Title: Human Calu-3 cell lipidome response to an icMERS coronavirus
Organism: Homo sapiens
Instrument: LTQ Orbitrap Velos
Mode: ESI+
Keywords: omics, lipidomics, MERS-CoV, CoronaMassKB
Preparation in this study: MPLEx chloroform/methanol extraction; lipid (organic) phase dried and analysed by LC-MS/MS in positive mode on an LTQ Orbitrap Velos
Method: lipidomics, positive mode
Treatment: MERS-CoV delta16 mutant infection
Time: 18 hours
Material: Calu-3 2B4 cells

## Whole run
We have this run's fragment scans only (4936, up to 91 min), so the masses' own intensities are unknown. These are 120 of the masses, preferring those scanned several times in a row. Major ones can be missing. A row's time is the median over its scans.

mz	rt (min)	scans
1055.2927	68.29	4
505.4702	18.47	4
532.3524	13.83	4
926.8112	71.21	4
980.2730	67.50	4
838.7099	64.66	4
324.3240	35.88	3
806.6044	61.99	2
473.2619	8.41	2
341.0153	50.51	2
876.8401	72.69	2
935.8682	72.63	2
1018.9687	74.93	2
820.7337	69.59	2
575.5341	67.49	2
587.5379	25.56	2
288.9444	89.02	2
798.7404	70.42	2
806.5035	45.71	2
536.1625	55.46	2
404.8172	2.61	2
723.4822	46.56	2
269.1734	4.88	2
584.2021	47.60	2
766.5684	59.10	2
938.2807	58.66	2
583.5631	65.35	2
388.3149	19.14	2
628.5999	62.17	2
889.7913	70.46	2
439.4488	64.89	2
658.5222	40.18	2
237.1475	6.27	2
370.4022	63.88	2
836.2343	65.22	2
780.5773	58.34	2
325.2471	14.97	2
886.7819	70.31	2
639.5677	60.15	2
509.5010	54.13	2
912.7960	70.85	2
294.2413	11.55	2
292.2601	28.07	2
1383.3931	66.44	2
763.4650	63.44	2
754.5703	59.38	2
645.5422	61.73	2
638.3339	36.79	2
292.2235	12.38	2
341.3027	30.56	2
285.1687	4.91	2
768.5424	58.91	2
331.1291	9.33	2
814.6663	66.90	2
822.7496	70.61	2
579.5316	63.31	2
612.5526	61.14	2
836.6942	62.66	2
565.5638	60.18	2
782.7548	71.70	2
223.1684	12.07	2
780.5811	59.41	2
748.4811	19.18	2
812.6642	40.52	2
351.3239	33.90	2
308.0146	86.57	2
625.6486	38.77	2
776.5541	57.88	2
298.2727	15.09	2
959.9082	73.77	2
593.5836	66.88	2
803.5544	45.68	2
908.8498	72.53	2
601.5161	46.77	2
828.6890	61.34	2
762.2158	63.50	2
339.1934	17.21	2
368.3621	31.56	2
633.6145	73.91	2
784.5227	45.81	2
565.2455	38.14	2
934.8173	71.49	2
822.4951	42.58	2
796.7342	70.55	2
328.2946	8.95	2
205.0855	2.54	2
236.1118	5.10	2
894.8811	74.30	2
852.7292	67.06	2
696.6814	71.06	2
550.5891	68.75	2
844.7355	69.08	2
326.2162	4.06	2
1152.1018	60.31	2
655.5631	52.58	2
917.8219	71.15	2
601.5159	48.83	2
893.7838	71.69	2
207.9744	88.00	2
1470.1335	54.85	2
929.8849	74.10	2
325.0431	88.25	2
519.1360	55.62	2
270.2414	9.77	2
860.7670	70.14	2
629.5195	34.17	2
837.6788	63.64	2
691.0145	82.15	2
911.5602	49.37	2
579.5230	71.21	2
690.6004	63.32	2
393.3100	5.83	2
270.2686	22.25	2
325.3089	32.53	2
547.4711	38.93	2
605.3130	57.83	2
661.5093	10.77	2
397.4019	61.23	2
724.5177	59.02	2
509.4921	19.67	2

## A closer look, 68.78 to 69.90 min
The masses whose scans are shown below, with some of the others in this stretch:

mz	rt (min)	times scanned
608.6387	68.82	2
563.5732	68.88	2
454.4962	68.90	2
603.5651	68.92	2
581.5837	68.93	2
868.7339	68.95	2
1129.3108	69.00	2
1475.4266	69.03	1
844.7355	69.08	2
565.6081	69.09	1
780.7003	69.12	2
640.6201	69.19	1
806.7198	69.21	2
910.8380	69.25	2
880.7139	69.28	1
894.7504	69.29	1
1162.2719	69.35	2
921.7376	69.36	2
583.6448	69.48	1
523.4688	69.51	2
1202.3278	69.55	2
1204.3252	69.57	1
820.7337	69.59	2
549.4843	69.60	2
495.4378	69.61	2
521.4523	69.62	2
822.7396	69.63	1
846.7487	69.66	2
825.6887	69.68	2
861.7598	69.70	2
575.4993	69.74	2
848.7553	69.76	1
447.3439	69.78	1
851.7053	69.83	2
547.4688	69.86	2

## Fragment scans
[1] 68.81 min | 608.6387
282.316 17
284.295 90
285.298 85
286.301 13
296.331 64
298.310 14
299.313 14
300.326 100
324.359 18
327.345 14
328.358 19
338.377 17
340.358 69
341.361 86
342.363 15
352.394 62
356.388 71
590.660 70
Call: Formula: undetermined. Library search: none.

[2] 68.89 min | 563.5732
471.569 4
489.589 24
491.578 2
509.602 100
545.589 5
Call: Likely inorganic or metal-containing ion. A better scan would help confirm this.

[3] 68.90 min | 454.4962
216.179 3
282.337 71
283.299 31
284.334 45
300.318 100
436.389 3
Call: The ion is C30H64NO+. A better scan would help confirm this. Some main peaks are unassigned, so the spectrum may be mixed.

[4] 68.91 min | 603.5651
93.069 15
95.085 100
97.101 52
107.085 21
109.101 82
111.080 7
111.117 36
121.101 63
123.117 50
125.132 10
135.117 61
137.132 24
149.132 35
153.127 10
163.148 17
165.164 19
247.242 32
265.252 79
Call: Tentative composition C38H76NaO3+. Another ion of the same compound would help confirm this.
Assigned peaks: 93.069: C7H9+; 95.085: C7H11+; 97.101: C7H13+; 107.085: C8H11+; 109.101: C8H13+; 111.080: C7H11O+; 111.117: C8H15+; 121.101: C9H13+; 123.117: C9H15+; 125.132: C9H17+; 135.117: C10H15+; 137.132: C10H17+; 149.132: C11H17+; 153.127: C10H17O+; 163.148: C12H19+; 165.164: C12H21+; 247.242: C18H31+; 265.252: C18H33O+

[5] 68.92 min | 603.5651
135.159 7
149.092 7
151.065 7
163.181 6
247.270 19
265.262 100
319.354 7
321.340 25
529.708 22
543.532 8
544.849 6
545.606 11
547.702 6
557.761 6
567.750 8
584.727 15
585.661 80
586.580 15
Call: Tentative composition C38H76NaO3+. Another ion of the same compound would help confirm this.

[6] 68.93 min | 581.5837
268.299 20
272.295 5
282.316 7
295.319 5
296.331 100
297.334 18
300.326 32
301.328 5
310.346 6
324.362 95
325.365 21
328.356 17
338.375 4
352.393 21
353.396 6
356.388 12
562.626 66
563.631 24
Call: Tentative composition C38H77O3+. Another ion of the same compound would help confirm this.

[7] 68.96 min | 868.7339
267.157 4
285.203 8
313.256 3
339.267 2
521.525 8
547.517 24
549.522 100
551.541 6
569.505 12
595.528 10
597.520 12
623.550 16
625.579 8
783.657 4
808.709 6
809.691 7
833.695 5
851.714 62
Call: Tentative composition C55H98NO6+.
Assigned peaks: 549.522: C36H69O3+; 551.541: C36H71O3+; 595.528: C37H71O5+; 851.714: C55H95O6+ (NH3 lost)

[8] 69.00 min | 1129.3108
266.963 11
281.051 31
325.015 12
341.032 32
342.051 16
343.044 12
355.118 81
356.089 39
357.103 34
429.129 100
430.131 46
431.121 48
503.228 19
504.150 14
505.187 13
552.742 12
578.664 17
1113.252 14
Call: Likely siloxane background ion. A better scan would help confirm this.

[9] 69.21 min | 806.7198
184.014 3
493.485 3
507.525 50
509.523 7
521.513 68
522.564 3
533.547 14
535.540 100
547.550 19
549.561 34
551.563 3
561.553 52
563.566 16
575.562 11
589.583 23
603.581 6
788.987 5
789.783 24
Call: The ion is C50H96NO6+. A better scan would help confirm this.

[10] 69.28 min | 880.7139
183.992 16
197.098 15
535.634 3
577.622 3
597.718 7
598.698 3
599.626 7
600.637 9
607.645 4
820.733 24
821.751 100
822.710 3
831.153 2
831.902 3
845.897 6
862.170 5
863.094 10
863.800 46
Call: Tentative composition C52H99NO7P+. A better scan would help confirm this.

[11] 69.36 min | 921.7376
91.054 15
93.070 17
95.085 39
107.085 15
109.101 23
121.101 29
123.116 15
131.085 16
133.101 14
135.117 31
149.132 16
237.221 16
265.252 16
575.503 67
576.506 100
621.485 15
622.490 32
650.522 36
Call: Small ions: 149.132 C11H17+, 135.117 C10H15+, 133.101 C10H13+, 131.085 C10H11+, 123.116 C9H15+, 121.101 C9H13+, 109.101 C8H13+, 107.085 C8H11+, 95.085 C7H11+, 93.070 C7H9+, 91.054 C7H7+. Formula: undetermined. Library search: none.

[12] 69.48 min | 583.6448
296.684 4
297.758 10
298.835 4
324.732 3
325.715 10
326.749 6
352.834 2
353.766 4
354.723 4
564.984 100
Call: Likely inorganic or metal-containing ion.

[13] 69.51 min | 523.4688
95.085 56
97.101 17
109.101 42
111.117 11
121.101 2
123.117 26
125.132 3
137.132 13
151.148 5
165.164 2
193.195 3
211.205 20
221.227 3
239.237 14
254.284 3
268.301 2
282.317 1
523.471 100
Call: Tentative composition C33H63O4+.
Assigned peaks: 95.085: C7H11+; 97.101: C7H13+; 109.101: C8H13+; 111.117: C8H15+; 123.117: C9H15+; 125.132: C9H17+; 137.132: C10H17+; 151.148: C11H19+; 165.164: C12H21+; 193.195: C14H25+; 211.205: C14H27O+; 221.227: C16H29+; 239.237: C16H31O+; 523.471: precursor

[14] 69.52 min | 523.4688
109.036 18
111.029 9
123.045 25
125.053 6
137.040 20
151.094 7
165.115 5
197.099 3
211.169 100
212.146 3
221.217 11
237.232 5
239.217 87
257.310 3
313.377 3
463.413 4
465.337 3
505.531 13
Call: The ion is C33H63O4+. A better scan would help confirm this.

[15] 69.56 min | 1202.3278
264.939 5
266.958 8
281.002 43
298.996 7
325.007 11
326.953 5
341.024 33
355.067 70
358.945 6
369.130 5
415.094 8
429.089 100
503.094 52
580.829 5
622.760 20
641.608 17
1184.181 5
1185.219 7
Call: Likely siloxane background ion. A better scan would help confirm this.

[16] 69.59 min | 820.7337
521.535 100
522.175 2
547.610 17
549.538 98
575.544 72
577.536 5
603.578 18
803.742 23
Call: Tentative composition C51H98NO6+. A better scan would help confirm this.

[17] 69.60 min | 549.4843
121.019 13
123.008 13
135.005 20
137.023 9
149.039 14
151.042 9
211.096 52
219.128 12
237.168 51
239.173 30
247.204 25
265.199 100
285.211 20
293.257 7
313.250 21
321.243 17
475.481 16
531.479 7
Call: The ion is C35H65O4+. A better scan would help confirm this.

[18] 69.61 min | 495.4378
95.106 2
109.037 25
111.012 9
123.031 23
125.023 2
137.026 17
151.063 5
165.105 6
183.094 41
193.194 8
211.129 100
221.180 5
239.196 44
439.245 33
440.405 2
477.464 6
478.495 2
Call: The ion is C31H59O4+. A better scan would help confirm this. Some main peaks are unassigned, so the spectrum may be mixed.

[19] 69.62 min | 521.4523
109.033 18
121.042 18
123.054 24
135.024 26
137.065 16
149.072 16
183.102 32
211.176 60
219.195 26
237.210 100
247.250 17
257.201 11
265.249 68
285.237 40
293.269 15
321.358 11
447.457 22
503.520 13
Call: The ion is C33H61O4+. A better scan would help confirm this.

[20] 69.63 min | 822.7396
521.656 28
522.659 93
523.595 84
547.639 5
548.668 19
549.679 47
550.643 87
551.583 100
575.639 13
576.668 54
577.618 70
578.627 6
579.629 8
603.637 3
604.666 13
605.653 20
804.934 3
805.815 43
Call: Tentative composition C51H98NO6+. The selected precursor is its M+2 isotope peak.

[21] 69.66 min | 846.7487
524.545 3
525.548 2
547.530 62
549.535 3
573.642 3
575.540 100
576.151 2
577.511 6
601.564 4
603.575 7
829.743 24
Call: The ion is C53H100NO6+. Likely class: Glycerolipids. A better scan would help confirm this.
Assigned peaks: 575.540: C38H71O3+

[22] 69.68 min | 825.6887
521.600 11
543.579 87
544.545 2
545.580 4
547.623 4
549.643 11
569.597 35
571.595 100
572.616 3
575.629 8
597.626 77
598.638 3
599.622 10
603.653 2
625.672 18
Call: The ion is C51H94NaO6+. A better scan would help confirm this.

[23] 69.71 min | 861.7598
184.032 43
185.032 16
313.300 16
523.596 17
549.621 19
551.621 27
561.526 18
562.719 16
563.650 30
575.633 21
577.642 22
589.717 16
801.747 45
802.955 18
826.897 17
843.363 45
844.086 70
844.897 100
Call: Tentative composition C53H101N2O6+. Another ion of the same compound would help confirm this.

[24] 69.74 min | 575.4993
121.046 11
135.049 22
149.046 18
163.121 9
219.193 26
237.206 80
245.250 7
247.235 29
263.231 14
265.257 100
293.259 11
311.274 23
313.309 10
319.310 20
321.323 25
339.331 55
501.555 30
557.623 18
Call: Tentative composition C37H67O4+. A better scan would help confirm this. Some main peaks are unassigned, so the spectrum may be mixed.

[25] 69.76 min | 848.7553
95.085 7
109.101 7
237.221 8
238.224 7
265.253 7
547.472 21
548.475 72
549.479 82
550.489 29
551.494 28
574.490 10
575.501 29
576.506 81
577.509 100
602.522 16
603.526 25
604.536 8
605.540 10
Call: Tentative composition C53H100NO6+. The selected precursor is its M+2 isotope peak.

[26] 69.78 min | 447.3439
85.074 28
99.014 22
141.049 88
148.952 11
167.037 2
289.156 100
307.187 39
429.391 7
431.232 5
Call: Tentative composition C28H47O4+. A better scan would help confirm this. Some main peaks are unassigned, so the spectrum may be mixed.

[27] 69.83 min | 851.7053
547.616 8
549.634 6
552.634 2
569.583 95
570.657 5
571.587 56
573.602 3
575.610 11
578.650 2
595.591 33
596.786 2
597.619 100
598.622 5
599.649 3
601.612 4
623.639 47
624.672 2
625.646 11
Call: The ion is C53H96NaO6+. A better scan would help confirm this.

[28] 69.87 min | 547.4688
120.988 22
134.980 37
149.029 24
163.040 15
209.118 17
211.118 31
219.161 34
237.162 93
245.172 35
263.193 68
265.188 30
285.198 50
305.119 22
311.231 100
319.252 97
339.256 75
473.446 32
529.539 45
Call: The ion is C35H63O4+. A better scan would help confirm this. Some main peaks are unassigned, so the spectrum may be mixed.

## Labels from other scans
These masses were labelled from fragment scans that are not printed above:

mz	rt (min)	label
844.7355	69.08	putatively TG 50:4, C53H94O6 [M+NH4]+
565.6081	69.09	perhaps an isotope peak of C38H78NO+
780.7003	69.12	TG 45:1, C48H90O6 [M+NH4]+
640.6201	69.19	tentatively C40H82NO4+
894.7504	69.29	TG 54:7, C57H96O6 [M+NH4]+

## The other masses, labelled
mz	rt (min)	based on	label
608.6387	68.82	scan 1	no label
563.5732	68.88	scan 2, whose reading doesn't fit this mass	no label
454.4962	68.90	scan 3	probably C30H64NO+ (the spectrum may be mixed)
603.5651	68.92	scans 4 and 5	tentatively C38H76NaO3+
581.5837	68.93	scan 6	tentatively C38H77O3+
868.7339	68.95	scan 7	tentatively C55H98NO6+
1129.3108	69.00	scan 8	probably a siloxane background ion
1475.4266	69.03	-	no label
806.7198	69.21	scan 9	probably C50H96NO6+
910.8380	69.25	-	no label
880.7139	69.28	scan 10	tentatively C52H99NO7P+
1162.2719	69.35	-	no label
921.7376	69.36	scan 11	no label
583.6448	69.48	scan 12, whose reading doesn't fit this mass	no label
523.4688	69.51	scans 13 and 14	tentatively C33H63O4+
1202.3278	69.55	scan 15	probably a siloxane background ion
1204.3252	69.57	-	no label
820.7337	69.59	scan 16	tentatively C51H98NO6+
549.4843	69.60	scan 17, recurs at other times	probably C35H65O4+ (perhaps background, or a peak's tail)
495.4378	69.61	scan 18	probably C31H59O4+ (the spectrum may be mixed)
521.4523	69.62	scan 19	probably C33H61O4+
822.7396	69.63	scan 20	perhaps an isotope peak of C51H98NO6+
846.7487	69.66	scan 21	probably C53H100NO6+
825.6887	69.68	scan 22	probably C51H94NaO6+
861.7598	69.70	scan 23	tentatively C53H101N2O6+
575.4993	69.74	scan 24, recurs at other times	tentatively C37H67O4+ (the spectrum may be mixed) (perhaps background, or a peak's tail)
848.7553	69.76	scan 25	perhaps an isotope peak of C53H100NO6+
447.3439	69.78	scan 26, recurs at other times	tentatively C28H47O4+ (the spectrum may be mixed) (perhaps background, or a peak's tail)
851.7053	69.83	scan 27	probably C53H96NaO6+
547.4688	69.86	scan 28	probably C35H63O4+ (the spectrum may be mixed)